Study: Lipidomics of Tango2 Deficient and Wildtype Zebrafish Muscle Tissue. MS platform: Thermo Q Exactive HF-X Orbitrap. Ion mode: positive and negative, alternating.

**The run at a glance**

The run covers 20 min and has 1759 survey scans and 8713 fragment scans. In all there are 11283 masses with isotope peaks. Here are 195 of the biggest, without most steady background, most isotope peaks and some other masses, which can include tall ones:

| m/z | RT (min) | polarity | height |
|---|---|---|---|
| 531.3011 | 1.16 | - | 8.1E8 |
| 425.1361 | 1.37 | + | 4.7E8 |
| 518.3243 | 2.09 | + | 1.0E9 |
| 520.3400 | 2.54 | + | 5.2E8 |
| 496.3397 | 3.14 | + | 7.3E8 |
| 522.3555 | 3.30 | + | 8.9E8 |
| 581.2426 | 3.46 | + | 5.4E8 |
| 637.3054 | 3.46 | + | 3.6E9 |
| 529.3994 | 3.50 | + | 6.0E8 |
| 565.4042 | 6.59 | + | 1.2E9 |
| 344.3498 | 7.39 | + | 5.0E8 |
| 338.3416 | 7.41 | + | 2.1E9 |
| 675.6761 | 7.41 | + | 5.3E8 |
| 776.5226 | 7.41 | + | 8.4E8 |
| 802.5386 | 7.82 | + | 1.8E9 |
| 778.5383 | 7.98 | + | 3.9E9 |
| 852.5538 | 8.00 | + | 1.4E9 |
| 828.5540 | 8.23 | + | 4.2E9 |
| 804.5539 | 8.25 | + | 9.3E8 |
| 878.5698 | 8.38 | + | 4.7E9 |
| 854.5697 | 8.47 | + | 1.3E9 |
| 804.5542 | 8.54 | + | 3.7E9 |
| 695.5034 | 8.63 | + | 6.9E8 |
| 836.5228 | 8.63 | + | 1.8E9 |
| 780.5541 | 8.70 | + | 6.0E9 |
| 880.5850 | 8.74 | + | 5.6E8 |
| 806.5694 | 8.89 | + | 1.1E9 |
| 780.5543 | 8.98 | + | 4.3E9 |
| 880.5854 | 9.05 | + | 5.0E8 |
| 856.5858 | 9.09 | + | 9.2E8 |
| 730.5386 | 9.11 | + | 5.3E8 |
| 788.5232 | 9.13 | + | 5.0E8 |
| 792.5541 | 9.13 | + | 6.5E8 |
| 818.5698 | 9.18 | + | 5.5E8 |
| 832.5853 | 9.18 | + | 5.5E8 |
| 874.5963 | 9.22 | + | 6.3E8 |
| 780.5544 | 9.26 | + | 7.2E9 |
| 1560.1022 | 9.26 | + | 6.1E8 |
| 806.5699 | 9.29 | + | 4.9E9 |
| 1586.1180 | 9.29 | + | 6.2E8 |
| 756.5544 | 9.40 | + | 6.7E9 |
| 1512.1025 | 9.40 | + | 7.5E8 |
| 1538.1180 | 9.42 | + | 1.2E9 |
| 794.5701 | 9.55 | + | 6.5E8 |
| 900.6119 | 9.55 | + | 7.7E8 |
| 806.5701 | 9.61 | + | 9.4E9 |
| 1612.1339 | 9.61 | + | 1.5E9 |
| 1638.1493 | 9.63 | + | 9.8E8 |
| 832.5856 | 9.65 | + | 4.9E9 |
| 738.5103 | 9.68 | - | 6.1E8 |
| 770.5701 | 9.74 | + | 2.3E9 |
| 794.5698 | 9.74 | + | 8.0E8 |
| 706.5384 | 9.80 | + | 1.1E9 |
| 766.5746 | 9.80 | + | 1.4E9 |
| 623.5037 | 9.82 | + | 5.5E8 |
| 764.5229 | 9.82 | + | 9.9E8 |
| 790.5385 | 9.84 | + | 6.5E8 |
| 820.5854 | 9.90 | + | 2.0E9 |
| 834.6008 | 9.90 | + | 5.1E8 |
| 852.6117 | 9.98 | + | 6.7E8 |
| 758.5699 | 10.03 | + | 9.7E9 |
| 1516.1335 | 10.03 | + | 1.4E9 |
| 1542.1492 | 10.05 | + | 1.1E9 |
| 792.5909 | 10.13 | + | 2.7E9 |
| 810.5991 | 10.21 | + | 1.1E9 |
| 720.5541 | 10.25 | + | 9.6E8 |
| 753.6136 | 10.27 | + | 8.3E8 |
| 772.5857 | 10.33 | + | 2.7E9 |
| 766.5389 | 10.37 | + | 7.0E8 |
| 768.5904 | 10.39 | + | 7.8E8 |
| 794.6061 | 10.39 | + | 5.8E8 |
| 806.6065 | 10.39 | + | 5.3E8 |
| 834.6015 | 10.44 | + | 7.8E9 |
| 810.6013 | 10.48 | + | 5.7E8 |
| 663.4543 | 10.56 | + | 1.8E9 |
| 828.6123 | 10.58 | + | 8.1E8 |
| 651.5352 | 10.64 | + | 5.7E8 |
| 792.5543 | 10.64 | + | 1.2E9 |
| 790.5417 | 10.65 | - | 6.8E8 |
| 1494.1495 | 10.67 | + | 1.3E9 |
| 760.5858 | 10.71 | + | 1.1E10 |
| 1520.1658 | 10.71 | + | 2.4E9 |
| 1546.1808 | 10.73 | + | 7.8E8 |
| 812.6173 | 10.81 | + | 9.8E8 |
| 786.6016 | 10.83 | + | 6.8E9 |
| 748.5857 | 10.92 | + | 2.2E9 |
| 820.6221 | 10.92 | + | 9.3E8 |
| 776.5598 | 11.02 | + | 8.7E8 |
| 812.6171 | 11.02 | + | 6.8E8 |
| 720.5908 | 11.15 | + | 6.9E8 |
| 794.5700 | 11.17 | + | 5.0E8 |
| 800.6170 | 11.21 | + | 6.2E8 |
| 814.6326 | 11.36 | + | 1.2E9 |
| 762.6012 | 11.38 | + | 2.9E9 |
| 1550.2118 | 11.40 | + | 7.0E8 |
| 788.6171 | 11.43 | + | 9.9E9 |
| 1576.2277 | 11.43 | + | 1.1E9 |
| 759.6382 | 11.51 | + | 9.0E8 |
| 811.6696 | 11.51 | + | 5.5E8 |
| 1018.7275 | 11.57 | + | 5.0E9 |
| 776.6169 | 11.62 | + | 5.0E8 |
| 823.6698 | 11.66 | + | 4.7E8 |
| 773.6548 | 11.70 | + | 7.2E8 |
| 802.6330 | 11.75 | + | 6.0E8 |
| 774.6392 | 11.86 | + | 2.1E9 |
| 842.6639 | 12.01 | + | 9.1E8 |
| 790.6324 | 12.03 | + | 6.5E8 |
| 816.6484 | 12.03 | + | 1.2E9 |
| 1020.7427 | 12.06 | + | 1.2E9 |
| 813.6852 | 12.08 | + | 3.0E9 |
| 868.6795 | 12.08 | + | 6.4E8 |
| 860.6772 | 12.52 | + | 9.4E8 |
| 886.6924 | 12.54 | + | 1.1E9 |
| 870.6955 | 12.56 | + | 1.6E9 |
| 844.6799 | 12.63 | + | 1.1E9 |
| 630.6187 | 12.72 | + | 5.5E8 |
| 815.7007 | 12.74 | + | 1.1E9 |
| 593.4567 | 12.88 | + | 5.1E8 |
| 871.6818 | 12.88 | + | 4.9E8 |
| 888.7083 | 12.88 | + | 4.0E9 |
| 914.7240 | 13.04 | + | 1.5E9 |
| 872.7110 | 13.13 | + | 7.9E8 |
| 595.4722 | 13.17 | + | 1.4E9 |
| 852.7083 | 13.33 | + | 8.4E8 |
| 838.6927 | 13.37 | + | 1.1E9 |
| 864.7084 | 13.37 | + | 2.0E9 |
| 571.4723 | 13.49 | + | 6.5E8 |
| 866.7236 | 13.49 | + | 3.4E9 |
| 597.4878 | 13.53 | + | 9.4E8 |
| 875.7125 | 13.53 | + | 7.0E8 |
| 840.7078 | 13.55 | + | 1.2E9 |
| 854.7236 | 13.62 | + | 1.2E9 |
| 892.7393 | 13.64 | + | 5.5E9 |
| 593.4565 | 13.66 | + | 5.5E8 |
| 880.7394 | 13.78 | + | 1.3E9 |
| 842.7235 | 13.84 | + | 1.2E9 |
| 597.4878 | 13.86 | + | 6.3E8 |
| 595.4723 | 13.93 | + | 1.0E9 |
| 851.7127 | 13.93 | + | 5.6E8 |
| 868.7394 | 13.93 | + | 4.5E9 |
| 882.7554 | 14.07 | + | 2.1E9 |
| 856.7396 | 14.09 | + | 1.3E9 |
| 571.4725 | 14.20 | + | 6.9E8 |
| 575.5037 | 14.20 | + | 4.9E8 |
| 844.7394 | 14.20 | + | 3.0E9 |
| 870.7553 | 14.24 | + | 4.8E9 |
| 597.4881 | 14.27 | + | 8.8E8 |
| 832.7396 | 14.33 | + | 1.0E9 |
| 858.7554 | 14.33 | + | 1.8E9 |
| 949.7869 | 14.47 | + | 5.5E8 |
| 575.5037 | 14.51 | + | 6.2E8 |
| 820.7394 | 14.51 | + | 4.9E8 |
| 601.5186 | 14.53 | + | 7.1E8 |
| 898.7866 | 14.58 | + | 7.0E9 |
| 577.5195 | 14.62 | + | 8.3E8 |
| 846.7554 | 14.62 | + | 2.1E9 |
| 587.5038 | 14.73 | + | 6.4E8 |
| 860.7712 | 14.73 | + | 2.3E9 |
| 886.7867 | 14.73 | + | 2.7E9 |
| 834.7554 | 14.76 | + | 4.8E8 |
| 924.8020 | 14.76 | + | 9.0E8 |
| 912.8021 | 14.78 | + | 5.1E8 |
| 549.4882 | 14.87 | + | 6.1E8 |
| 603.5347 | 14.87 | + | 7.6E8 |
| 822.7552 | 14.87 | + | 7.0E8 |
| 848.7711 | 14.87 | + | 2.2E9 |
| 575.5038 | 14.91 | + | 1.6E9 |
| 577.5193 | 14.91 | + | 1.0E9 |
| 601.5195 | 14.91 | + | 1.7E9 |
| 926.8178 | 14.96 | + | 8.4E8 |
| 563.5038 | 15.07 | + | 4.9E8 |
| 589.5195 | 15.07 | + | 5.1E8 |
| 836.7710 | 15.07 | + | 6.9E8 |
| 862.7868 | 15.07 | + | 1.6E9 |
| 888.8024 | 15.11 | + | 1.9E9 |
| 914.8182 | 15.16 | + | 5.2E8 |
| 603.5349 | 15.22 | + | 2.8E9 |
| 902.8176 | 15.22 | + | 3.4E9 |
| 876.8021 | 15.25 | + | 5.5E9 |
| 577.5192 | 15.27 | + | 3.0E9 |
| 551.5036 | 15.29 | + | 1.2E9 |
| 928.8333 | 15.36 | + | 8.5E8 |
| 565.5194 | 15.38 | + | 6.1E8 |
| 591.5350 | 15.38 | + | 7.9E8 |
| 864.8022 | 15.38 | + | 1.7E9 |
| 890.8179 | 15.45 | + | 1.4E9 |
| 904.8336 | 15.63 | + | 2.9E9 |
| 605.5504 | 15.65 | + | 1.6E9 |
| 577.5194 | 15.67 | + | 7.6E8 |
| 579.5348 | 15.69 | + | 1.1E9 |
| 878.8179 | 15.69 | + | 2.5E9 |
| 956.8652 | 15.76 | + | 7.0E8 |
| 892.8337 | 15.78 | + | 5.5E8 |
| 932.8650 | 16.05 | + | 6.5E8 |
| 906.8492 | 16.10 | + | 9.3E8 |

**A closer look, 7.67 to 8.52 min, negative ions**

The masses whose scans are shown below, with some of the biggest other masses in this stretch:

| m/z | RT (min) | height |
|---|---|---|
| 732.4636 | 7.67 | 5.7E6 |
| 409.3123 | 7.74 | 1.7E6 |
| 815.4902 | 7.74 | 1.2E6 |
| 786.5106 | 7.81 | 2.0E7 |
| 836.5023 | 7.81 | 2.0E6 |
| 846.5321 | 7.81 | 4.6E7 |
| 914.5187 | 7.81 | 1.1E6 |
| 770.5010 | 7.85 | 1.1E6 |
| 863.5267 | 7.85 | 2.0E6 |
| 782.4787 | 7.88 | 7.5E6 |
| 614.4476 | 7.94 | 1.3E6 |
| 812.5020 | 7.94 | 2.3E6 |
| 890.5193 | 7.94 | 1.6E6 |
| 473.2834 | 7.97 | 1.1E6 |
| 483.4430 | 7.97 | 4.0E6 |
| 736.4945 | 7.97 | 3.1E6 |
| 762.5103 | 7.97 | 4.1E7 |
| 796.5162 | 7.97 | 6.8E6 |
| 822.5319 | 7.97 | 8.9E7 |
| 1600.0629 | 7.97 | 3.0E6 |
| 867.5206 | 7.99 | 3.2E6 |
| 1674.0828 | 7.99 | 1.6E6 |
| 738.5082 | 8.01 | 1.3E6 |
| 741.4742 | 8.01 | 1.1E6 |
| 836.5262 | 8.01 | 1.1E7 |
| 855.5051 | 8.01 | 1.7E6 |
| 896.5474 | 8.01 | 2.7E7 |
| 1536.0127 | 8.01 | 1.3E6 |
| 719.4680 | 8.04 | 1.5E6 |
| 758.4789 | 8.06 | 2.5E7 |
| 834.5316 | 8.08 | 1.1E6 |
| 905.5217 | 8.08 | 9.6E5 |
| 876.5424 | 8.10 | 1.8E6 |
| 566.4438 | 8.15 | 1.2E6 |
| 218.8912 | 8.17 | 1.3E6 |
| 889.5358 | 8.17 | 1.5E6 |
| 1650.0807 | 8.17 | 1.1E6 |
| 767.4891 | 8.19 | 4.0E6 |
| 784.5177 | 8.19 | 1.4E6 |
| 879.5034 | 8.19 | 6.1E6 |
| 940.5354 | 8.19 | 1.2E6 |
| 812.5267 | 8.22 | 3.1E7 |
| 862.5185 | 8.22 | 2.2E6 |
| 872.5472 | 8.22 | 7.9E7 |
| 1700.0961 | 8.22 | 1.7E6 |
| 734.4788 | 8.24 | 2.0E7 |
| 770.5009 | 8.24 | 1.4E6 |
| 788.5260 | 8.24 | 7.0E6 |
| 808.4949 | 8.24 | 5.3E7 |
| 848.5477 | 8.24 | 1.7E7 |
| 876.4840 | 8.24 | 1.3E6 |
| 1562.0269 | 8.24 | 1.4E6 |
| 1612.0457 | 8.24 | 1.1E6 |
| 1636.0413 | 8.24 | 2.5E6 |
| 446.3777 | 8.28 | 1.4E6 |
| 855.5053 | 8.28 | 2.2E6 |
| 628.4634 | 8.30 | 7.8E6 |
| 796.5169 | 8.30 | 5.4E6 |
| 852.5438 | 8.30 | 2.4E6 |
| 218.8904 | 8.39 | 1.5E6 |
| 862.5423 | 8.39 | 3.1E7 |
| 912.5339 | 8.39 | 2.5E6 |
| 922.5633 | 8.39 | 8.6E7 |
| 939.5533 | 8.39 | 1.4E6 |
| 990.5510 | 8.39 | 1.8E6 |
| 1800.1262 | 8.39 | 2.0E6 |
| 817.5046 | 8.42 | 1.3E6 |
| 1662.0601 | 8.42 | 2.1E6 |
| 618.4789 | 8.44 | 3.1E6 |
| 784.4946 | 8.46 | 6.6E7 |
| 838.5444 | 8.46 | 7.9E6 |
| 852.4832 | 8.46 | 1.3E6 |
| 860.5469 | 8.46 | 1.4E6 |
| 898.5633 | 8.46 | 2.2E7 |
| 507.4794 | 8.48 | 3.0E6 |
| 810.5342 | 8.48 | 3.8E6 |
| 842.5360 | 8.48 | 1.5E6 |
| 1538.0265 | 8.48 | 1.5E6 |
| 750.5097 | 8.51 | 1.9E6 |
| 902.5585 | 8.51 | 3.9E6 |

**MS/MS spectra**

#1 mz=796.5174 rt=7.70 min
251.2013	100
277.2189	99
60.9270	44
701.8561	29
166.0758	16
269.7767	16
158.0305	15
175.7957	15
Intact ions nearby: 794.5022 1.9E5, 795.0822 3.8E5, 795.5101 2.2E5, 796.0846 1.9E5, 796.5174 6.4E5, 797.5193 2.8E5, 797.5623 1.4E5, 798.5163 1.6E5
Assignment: Ion formula probably C43H75NO10P-. This scan alone may not settle the call.

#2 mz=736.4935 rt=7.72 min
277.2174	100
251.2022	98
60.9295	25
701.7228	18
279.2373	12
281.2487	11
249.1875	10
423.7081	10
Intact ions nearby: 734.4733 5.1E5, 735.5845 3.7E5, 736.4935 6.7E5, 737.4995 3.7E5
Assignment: C41H71NO8P-; most likely C41H72NO8P as [M-H]-. No structure assigned.
Peak formulas, by exact mass: 249.1875 C16H25O2-; 251.2022 C16H27O2-; 277.2174 C18H29O2-; 281.2487 C18H33O2-

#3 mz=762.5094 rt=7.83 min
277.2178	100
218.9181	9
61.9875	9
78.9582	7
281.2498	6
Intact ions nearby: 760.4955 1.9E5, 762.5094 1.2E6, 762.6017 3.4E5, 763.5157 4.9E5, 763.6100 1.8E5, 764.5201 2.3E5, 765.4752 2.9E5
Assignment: C43H73NO8P-; most likely C43H74NO8P as [M-H]-. No structure assigned. This scan alone may not settle the call.
Peak formulas, by exact mass: 277.2178 C18H29O2-; 281.2498 C18H33O2-

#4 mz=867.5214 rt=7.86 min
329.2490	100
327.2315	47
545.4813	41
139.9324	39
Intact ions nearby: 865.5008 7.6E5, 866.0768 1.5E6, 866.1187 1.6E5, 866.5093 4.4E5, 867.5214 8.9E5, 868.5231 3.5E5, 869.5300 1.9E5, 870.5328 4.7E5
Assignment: Ion formula probably C50H76O10P-. This scan alone may not settle the call.
Peak formulas, by exact mass: 327.2315 C15H36O5P-; 329.2490 C22H33O2-; 545.4813 C32H65O6-

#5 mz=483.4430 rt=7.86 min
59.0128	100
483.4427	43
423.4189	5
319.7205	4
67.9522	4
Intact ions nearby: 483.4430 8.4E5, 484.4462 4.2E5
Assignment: Ion formula probably C30H59O4-.

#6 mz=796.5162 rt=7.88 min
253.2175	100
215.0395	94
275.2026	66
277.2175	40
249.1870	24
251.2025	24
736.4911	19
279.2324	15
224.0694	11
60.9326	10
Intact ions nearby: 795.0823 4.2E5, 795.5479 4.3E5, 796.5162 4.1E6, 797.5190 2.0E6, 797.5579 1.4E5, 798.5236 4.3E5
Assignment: Level 3: PC 34:5 | C42H74NO8P | [M+HCOO]-.
Peak formulas, by exact mass: 224.0694 C7H15NO5P-; 249.1870 C16H25O2-; 251.2025 C16H27O2-; 253.2175 C16H29O2-; 275.2026 C18H27O2-; 277.2175 C18H29O2-

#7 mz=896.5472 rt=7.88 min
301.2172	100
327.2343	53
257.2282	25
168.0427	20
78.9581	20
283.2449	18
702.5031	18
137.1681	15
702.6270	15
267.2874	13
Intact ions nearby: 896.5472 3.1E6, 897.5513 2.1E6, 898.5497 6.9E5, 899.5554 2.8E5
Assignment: Ion formula C51H79NO10P-; adduct and structure open.

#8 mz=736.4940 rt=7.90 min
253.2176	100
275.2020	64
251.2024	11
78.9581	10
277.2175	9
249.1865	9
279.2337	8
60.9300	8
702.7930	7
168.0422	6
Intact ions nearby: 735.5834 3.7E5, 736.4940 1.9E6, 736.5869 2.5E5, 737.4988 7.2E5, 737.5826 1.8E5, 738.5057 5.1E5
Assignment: C41H71NO8P-; most likely C41H72NO8P as [M-H]-. No structure assigned.
Ranked candidates for C41H72NO8P [M-H]-: CCC=CCC=CCC=CCC=CCCCCC(=O)OC(COC(=O)CCCCCCCC=CCCCCCC)COP(=O)(O)OCCN(C)C (0.25); CCC=CCC=CCC=CCC=CCCCCC(=O)OCC(COP(=O)(O)OCCN(C)C)OC(=O)CCCCCCCC=CCCCCCC (0.12); not listed (0.63)
Peak formulas, by exact mass: 249.1865 C16H25O2-; 251.2024 C16H27O2-; 253.2176 C16H29O2-; 275.2020 C18H27O2-; 277.2175 C18H29O2-; 279.2337 C18H31O2-

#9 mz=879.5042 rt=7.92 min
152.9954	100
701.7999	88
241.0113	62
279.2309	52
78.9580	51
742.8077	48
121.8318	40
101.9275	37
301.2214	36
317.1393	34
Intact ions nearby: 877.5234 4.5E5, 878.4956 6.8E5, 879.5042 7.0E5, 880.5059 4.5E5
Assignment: Ion formula C47H76O13P-; adduct and structure open. This scan alone may not settle the call.

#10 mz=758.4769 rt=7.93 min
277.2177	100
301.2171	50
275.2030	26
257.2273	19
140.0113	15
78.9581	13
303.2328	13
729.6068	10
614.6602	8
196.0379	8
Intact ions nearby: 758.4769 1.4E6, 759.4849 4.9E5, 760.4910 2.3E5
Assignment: The fragments point to phosphatidylethanolamine: PE 18:3_20:5, C43H70NO8P, [M-H]-. Double-bond positions are not determined.
Peak formulas, by exact mass: 140.0113 C6H4O4-•; 196.0379 C5H11NO5P-; 275.2030 C18H27O2-; 277.2177 C18H29O2-

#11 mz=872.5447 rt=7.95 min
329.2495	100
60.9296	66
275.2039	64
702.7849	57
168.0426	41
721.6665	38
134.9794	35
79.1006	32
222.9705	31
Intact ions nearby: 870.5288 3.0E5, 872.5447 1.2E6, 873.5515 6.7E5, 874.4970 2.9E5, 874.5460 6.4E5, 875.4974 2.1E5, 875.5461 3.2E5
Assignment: Probably PC 40:9, C48H78NO8P, as [M+HCOO]-.

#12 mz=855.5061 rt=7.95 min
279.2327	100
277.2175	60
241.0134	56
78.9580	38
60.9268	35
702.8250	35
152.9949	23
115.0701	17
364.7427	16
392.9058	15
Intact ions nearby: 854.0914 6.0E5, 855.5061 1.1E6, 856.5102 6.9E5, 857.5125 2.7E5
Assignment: [M-H]- of PI 18:2_18:3, C45H77O13P (rule-based lipid annotation).
Peak formulas, by exact mass: 241.0134 C6H10O8P-; 277.2175 C18H29O2-

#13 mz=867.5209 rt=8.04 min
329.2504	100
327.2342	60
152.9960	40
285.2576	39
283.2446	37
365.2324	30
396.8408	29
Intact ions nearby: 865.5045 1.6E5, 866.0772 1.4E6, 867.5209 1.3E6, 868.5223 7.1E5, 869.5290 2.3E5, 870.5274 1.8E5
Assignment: [M-H]- of PG 22:5_22:6, C50H77O10P (rule-based lipid annotation). Chain lengths come from the fragments; sn-positions and double-bond positions are open.
Peak formulas, by exact mass: 152.9960 C3H6O5P-; 283.2446 C21H31-; 327.2342 C22H31O2-; 329.2504 C22H33O2-

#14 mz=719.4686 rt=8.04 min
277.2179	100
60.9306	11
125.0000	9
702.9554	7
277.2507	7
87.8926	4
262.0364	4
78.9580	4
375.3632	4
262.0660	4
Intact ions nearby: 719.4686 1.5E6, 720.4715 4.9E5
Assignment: Ranked ion formulas (unconfirmed): C36H67N2O12- 0.14.

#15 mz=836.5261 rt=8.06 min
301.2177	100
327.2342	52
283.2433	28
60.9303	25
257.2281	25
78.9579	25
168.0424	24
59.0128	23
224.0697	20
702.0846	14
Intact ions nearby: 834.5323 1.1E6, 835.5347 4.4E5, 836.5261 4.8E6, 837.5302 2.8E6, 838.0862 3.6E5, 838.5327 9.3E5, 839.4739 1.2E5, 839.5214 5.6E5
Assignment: C49H75NO8P-; most likely C49H76NO8P as [M-H]-. No structure assigned.
Peak formulas, by exact mass: 224.0697 C7H15NO5P-; 257.2281 C19H29-; 283.2433 C21H31-; 301.2177 C20H29O2-; 327.2342 C22H31O2-

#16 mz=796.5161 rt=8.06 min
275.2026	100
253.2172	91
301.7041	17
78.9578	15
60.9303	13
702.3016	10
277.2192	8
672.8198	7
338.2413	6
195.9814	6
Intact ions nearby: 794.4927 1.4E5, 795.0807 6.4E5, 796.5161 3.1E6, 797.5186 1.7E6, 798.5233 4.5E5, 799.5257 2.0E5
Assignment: C43H75NO10P-; most likely C42H74NO8P as [M+HCOO]-. No structure assigned.

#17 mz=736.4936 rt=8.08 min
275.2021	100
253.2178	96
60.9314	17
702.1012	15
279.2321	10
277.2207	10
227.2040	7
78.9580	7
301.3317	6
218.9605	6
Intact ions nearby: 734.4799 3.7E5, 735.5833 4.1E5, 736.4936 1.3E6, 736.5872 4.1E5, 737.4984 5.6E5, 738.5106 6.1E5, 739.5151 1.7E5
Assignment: Ion formula probably C41H71NO8P-. Another ion of the same compound would help confirm this.
Peak formulas, by exact mass: 253.2178 C16H29O2-; 275.2021 C18H27O2-

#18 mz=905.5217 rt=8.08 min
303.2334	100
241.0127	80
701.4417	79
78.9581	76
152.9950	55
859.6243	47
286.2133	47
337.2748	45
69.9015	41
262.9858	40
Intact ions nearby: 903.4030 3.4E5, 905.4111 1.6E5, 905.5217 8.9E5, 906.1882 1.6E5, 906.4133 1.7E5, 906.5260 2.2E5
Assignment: PI 20:4_20:4, C49H79O13P, [M-H]-; phosphatidylinositol by its class-specific fragments.
Peak formulas, by exact mass: 241.0127 C6H10O8P-; 303.2334 C20H31O2-; 337.2748 C21H37O3-; 701.4417 C37H66O10P-

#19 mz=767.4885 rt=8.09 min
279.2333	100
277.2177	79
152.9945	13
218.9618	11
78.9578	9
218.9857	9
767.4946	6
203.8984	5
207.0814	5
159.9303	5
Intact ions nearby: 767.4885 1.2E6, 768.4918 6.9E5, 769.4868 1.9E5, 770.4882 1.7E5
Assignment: C42H72O10P-; most likely C42H73O10P as [M-H]-. No structure assigned. Class: Glycerophospholipids.
Peak formulas, by exact mass: 277.2177 C18H29O2-; 279.2333 C18H31O2-; 767.4946 precursor

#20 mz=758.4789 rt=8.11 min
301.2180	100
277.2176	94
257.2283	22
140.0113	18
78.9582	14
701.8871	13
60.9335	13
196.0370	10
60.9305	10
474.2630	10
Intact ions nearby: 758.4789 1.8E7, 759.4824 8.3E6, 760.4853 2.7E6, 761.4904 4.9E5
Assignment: Level 3: PE 18:3_20:5 | C43H70NO8P | [M-H]-.
Peak formulas, by exact mass: 140.0113 C6H4O4-•; 257.2283 C19H29-; 277.2176 C18H29O2-; 301.2180 C20H29O2-; 474.2630 C23H41NO7P-

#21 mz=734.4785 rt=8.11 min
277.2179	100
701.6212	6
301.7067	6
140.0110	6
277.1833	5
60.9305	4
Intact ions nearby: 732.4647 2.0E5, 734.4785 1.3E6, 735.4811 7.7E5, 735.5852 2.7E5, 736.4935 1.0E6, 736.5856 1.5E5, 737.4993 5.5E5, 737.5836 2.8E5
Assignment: The fragments point to phosphatidylethanolamine: PE 18:3_18:3, C41H70NO8P, [M-H]-.
Peak formulas, by exact mass: 277.2179 C18H29O2-

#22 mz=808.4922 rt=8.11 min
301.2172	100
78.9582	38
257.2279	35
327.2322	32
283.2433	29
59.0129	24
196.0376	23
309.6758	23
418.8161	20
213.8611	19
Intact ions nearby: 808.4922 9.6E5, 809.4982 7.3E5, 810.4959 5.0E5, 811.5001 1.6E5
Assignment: PE 20:5_22:6, C47H72NO8P, [M-H]-; phosphatidylethanolamine by its class-specific fragments. Chain lengths come from the fragments; sn-positions and double-bond positions are open.
Peak formulas, by exact mass: 196.0376 C9H8O5-•; 257.2279 C19H29-; 283.2433 C21H31-; 327.2322 C15H36O5P-

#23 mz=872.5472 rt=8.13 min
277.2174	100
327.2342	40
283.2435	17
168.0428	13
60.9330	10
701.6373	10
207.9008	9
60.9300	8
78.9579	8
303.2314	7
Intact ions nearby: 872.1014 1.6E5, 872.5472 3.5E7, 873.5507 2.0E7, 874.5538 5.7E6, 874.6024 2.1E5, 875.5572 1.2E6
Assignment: C49H79NO10P-; most likely C48H78NO8P as [M+HCOO]-. No structure assigned. Class: Glycerophospholipids.
Peak formulas, by exact mass: 168.0428 C8H8O4-•; 277.2174 C18H29O2-; 283.2435 C21H31-; 327.2342 C22H31O2-

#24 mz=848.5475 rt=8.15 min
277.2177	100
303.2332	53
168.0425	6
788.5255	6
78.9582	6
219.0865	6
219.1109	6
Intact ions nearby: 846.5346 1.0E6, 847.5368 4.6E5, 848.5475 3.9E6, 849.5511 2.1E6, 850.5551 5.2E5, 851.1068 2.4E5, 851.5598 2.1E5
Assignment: The fragments point to phosphatidylcholine: PC 18:3_20:4, C46H78NO8P, [M+HCOO]-.
Peak formulas, by exact mass: 277.2177 C18H29O2-; 303.2332 C20H31O2-; 788.5255 C45H75NO8P- (loss of C2H4O2)

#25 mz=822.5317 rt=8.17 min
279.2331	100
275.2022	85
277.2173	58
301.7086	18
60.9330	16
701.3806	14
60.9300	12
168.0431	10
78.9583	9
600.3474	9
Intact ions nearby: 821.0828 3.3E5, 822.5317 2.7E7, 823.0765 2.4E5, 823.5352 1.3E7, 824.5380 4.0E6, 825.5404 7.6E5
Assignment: C45H77NO10P-; most likely C44H76NO8P as [M+HCOO]-. No structure assigned.
Peak formulas, by exact mass: 168.0431 C4H11NO4P-; 275.2022 C18H27O2-; 277.2173 C18H29O2-; 279.2331 C18H31O2-

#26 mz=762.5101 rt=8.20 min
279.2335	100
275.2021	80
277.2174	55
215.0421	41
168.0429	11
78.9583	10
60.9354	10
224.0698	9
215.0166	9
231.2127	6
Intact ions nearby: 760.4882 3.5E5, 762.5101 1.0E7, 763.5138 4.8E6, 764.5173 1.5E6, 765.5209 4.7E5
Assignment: Probably PE 38:6, C43H74NO8P, as [M-H]-. This scan alone may not settle the call.
Peak formulas, by exact mass: 168.0429 C4H11NO4P-; 224.0698 C7H15NO5P-; 231.2127 C17H27-; 275.2021 C18H27O2-; 277.2174 C18H29O2-; 279.2335 C18H31O2-

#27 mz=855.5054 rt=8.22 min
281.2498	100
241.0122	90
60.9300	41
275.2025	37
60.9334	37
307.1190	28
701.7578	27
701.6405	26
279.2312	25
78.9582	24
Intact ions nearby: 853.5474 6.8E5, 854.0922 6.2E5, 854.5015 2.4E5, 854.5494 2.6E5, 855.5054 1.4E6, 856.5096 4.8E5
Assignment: Fragments are those of a phosphatidylinositol. Mass fits PI 18:1_18:4, C45H77O13P, as [M-H]-.
Peak formulas, by exact mass: 241.0122 C6H10O8P-; 275.2025 C18H27O2-; 281.2498 C18H33O2-; 307.1190 C16H19O6-

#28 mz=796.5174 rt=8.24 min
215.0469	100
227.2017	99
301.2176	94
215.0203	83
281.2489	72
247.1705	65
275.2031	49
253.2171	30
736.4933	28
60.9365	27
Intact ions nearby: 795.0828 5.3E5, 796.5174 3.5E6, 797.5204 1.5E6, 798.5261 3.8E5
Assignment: Level 3: PC 34:5 | C42H74NO8P | [M+HCOO]-.
Peak formulas, by exact mass: 215.0203 C8H7O7-; 227.2017 C14H27O2-; 247.1705 C16H23O2-; 275.2031 C18H27O2-; 281.2489 C18H33O2-; 301.2176 C20H29O2-; 736.4933 C41H71NO8P- (loss of C2H4O2)

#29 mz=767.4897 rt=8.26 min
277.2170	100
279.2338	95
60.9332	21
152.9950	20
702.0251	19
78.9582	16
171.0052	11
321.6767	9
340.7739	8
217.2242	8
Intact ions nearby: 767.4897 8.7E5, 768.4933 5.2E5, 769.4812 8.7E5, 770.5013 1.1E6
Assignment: PG 18:2_18:3, C42H73O10P, [M-H]-; phosphatidylglycerol (or its isomer BMP) by its class-specific fragments. Chain lengths come from the fragments; sn-positions and double-bond positions are open.
Peak formulas, by exact mass: 279.2338 C18H31O2-

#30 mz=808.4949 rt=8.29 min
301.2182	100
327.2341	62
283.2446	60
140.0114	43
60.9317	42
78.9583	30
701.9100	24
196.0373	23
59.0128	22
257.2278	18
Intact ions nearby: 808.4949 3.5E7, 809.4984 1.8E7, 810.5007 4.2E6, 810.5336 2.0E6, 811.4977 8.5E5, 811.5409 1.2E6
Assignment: Fragments are those of a phosphatidylethanolamine. Mass fits PE 20:5_22:6, C47H72NO8P, as [M-H]-.
Peak formulas, by exact mass: 140.0114 C2H7NO4P-; 257.2278 C19H29-; 283.2446 C21H31-; 301.2182 C20H29O2-; 327.2341 C22H31O2-

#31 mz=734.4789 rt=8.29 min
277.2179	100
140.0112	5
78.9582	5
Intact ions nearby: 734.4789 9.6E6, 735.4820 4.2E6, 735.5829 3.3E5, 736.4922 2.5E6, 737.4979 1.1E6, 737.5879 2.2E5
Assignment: Lipid: PE 18:3_18:3 (C41H70NO8P, [M-H]-).
Peak formulas, by exact mass: 277.2179 C18H29O2-

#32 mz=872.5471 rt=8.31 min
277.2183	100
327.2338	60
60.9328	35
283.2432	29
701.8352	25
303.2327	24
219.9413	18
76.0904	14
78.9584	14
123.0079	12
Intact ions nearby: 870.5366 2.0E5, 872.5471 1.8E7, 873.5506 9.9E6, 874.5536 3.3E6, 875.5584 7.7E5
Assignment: C49H79NO10P-; most likely C48H78NO8P as [M+HCOO]-. No structure assigned.
Peak formulas, by exact mass: 78.9584 O3P-; 277.2183 C18H29O2-; 283.2432 C21H31-; 327.2338 C22H31O2-

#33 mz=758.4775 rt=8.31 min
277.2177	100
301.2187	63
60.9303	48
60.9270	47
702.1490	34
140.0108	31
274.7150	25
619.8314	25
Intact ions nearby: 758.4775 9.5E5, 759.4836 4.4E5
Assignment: Probably PE 38:8, C43H70NO8P, as [M-H]-.

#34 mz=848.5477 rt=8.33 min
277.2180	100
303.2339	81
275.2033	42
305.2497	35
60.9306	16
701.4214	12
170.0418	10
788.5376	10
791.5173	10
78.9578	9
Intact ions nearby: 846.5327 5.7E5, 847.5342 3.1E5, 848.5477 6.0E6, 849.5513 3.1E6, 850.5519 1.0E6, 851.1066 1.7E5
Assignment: Probably PC 38:7, C46H78NO8P, as [M+HCOO]-. This scan alone may not settle the call.
Peak formulas, by exact mass: 275.2033 C18H27O2-; 277.2180 C18H29O2-; 303.2339 C20H31O2-; 305.2497 C20H33O2-; 701.4214 C40H62O8P-

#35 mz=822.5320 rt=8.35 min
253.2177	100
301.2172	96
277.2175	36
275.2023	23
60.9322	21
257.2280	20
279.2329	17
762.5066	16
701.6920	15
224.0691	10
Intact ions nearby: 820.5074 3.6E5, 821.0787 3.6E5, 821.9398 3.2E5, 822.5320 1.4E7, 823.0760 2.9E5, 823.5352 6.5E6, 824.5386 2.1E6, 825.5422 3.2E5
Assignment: Fragments are those of a phosphatidylcholine. Mass fits PC 36:6, C44H76NO8P, as [M+HCOO]-. Only the total of carbons and double bonds is known.
Peak formulas, by exact mass: 224.0691 C11H12O5-•; 253.2177 C16H29O2-; 257.2280 C19H29-; 275.2023 C18H27O2-; 277.2175 C18H29O2-; 279.2329 C18H31O2-

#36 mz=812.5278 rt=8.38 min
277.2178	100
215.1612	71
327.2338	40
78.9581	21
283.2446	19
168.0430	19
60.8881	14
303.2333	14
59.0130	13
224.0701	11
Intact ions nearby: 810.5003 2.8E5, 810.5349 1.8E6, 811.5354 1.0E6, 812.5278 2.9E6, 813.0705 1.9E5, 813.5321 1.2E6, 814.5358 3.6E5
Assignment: C47H75NO8P-; most likely C47H76NO8P as [M-H]-. No structure assigned. Class: Glycerophospholipids.
Ranked candidates for C47H76NO8P [M-H]-: CCC=CCC=CCC=CCC=CCC=CCC=CCCC(=O)OC(COC(=O)CCCCCCCC=CCC=CCC=CCC)COP(=O)(O)OCCN(C)C (0.14); CCC=CCC=CCC=CCC=CCC=CCC=CCCC(=O)OCC(COP(=O)(O)OCCN(C)C)OC(=O)CCCCCCCC=CCC=CCC=CCC (0.11); not listed (0.75)
Peak formulas, by exact mass: 168.0430 C4H11NO4P-; 224.0701 C7H15NO5P-; 277.2178 C18H29O2-; 283.2446 C21H31-; 303.2333 C20H31O2-; 327.2338 C22H31O2-

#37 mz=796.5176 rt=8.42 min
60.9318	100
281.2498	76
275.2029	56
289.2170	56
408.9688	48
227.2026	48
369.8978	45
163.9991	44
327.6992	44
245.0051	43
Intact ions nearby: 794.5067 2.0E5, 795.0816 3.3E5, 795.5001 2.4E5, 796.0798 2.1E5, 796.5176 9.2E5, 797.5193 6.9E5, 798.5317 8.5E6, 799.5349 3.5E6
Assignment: Ion formula probably C43H75NO10P-. Another ion of the same compound would help confirm this.

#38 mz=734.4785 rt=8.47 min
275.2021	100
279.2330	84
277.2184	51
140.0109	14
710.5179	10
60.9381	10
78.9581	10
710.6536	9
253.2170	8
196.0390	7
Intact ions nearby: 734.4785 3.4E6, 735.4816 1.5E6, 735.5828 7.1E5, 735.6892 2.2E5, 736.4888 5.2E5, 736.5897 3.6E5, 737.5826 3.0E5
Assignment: phosphatidylethanolamine; PE 36:6; C41H70NO8P; [M-H]-.
Peak formulas, by exact mass: 196.0390 C5H11NO5P-; 275.2021 C18H27O2-; 277.2184 C18H29O2-; 279.2330 C18H31O2-

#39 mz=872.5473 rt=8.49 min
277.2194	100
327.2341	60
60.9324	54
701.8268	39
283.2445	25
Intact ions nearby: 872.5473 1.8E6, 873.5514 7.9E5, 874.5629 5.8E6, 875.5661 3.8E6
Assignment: C49H79NO10P-; most likely C48H78NO8P as [M+HCOO]-. No structure assigned.
Peak formulas, by exact mass: 277.2194 C18H29O2-; 283.2445 C21H31-; 327.2341 C22H31O2-

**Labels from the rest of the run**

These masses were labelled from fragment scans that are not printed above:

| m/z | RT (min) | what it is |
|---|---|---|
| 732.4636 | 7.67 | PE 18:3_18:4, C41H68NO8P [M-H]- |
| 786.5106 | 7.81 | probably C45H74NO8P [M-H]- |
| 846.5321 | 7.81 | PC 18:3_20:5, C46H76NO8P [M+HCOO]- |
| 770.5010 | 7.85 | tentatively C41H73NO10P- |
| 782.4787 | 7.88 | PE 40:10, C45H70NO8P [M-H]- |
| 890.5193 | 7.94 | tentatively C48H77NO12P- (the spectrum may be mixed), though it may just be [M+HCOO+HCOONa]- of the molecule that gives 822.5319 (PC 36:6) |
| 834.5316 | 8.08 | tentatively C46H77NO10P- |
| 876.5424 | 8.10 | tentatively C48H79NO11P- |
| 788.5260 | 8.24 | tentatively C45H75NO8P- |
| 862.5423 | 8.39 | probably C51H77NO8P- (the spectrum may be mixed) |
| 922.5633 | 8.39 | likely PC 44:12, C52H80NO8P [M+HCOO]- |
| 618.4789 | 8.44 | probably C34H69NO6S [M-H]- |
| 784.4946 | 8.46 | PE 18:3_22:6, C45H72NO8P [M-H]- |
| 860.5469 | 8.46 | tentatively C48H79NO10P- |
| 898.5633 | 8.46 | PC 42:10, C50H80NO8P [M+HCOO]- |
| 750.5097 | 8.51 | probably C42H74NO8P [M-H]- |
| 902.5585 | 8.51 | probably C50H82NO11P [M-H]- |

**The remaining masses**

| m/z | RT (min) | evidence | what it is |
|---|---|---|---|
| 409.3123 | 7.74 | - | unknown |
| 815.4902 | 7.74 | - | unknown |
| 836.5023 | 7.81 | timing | probably [M+Cl]- of the molecule that gives 846.5321 (PC 18:3_20:5) |
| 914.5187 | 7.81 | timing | probably [M+HCOO+HCOONa]- of the molecule that gives 846.5321 (PC 18:3_20:5) |
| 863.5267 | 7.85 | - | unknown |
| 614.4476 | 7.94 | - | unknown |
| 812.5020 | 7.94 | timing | probably [M+Cl]- of the molecule that gives 822.5319 (PC 36:6) |
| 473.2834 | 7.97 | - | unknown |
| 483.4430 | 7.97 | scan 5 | tentatively C30H59O4- |
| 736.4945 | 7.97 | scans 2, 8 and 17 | probably C41H72NO8P [M-H]- |
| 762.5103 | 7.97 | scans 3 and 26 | likely PE 38:6, C43H74NO8P [M-H]- |
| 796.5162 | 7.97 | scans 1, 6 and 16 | PC 34:5, C42H74NO8P [M+HCOO]- |
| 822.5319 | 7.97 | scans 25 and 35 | PC 36:6, C44H76NO8P [M+HCOO]- |
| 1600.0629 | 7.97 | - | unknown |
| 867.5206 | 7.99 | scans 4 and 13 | PG 22:5_22:6 or its isomer BMP, C50H77O10P [M-H]- |
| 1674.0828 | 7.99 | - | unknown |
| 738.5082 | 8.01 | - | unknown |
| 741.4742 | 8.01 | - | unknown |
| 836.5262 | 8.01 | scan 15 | probably C49H76NO8P [M-H]- |
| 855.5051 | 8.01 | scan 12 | PI 18:2_18:3, C45H77O13P [M-H]- |
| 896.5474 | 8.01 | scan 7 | probably C51H79NO10P- |
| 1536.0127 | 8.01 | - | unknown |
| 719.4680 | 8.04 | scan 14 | unknown |
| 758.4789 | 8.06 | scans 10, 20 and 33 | PE 18:3_20:5, C43H70NO8P [M-H]- |
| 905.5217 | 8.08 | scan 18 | PI 20:4_20:4, C49H79O13P [M-H]- |
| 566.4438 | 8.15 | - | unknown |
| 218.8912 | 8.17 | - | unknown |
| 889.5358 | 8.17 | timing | probably [M+NO3]- of the molecule that gives 872.5472 (likely PC 40:9) |
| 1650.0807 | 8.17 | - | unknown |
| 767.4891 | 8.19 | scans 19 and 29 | PG 18:2_18:3 or its isomer BMP, C42H73O10P [M-H]- |
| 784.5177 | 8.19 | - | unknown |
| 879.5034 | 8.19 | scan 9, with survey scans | probably an isotope peak of 878.5001, and not the ion that its scan alone suggests |
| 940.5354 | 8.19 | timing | probably [M+HCOO+HCOONa]- of the molecule that gives 872.5472 (likely PC 40:9) |
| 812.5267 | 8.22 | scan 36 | probably C47H76NO8P [M-H]- |
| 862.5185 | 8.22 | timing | probably [M+Cl]- of the molecule that gives 872.5472 (likely PC 40:9) |
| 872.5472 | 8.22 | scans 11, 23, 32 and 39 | likely PC 40:9, C48H78NO8P [M+HCOO]- |
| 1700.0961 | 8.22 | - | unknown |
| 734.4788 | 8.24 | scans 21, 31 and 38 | PE 18:3_18:3, C41H70NO8P [M-H]- |
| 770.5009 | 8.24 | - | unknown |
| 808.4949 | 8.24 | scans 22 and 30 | PE 20:5_22:6, C47H72NO8P [M-H]- |
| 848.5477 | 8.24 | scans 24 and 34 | PC 18:3_20:4, C46H78NO8P [M+HCOO]- |
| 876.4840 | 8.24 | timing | probably [M-H+HCOONa]- of the molecule that gives 808.4949 (PE 20:5_22:6) |
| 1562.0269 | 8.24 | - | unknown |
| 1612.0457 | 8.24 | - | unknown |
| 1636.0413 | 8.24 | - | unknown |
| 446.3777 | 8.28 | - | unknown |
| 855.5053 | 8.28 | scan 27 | PI 18:1_18:4, C45H77O13P [M-H]- |
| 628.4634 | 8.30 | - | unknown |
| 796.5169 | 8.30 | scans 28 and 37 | PC 34:5, C42H74NO8P [M+HCOO]- |
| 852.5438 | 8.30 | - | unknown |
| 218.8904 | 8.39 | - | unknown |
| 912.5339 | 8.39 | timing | probably [M+Cl]- of the molecule that gives 922.5633 (likely PC 44:12) |
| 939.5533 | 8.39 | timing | probably [M+NO3]- of the molecule that gives 922.5633 (likely PC 44:12) |
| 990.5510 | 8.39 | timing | probably [M+HCOO+HCOONa]- of the molecule that gives 922.5633 (likely PC 44:12) |
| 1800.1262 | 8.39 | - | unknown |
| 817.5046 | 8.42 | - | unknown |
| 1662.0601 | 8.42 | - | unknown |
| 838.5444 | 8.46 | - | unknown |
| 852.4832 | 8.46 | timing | probably [M-H+HCOONa]- of the molecule that gives 784.4946 (PE 18:3_22:6) |
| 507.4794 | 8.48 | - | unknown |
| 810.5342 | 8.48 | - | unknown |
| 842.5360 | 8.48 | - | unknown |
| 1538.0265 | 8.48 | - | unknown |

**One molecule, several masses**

- At 7.81 min, 3 masses probably come from one molecule, PC 18:3_20:5 (C46H76NO8P): 846.5321 [M+HCOO]-, 836.5023 [M+Cl]- and 914.5187 [M+HCOO+HCOONa]-.
- At 7.97 min, 2 masses probably come from one molecule, PC 36:6 (C44H76NO8P): 822.5319 [M+HCOO]- and 812.5020 [M+Cl]-.
- At 8.22 min, 4 masses probably come from one molecule, likely PC 40:9 (C48H78NO8P): 872.5472 [M+HCOO]-, 862.5185 [M+Cl]-, 889.5358 [M+NO3]- and 940.5354 [M+HCOO+HCOONa]-.
- At 8.24 min, 2 masses probably come from one molecule, PE 20:5_22:6 (C47H72NO8P): 808.4949 [M-H]- and 876.4840 [M-H+HCOONa]-.
- At 8.39 min, 4 masses probably come from one molecule, likely PC 44:12 (C52H80NO8P): 922.5633 [M+HCOO]-, 912.5339 [M+Cl]-, 939.5533 [M+NO3]- and 990.5510 [M+HCOO+HCOONa]-.
- At 8.46 min, 2 masses probably come from one molecule, PE 18:3_22:6 (C45H72NO8P): 784.4946 [M-H]- and 852.4832 [M-H+HCOONa]-.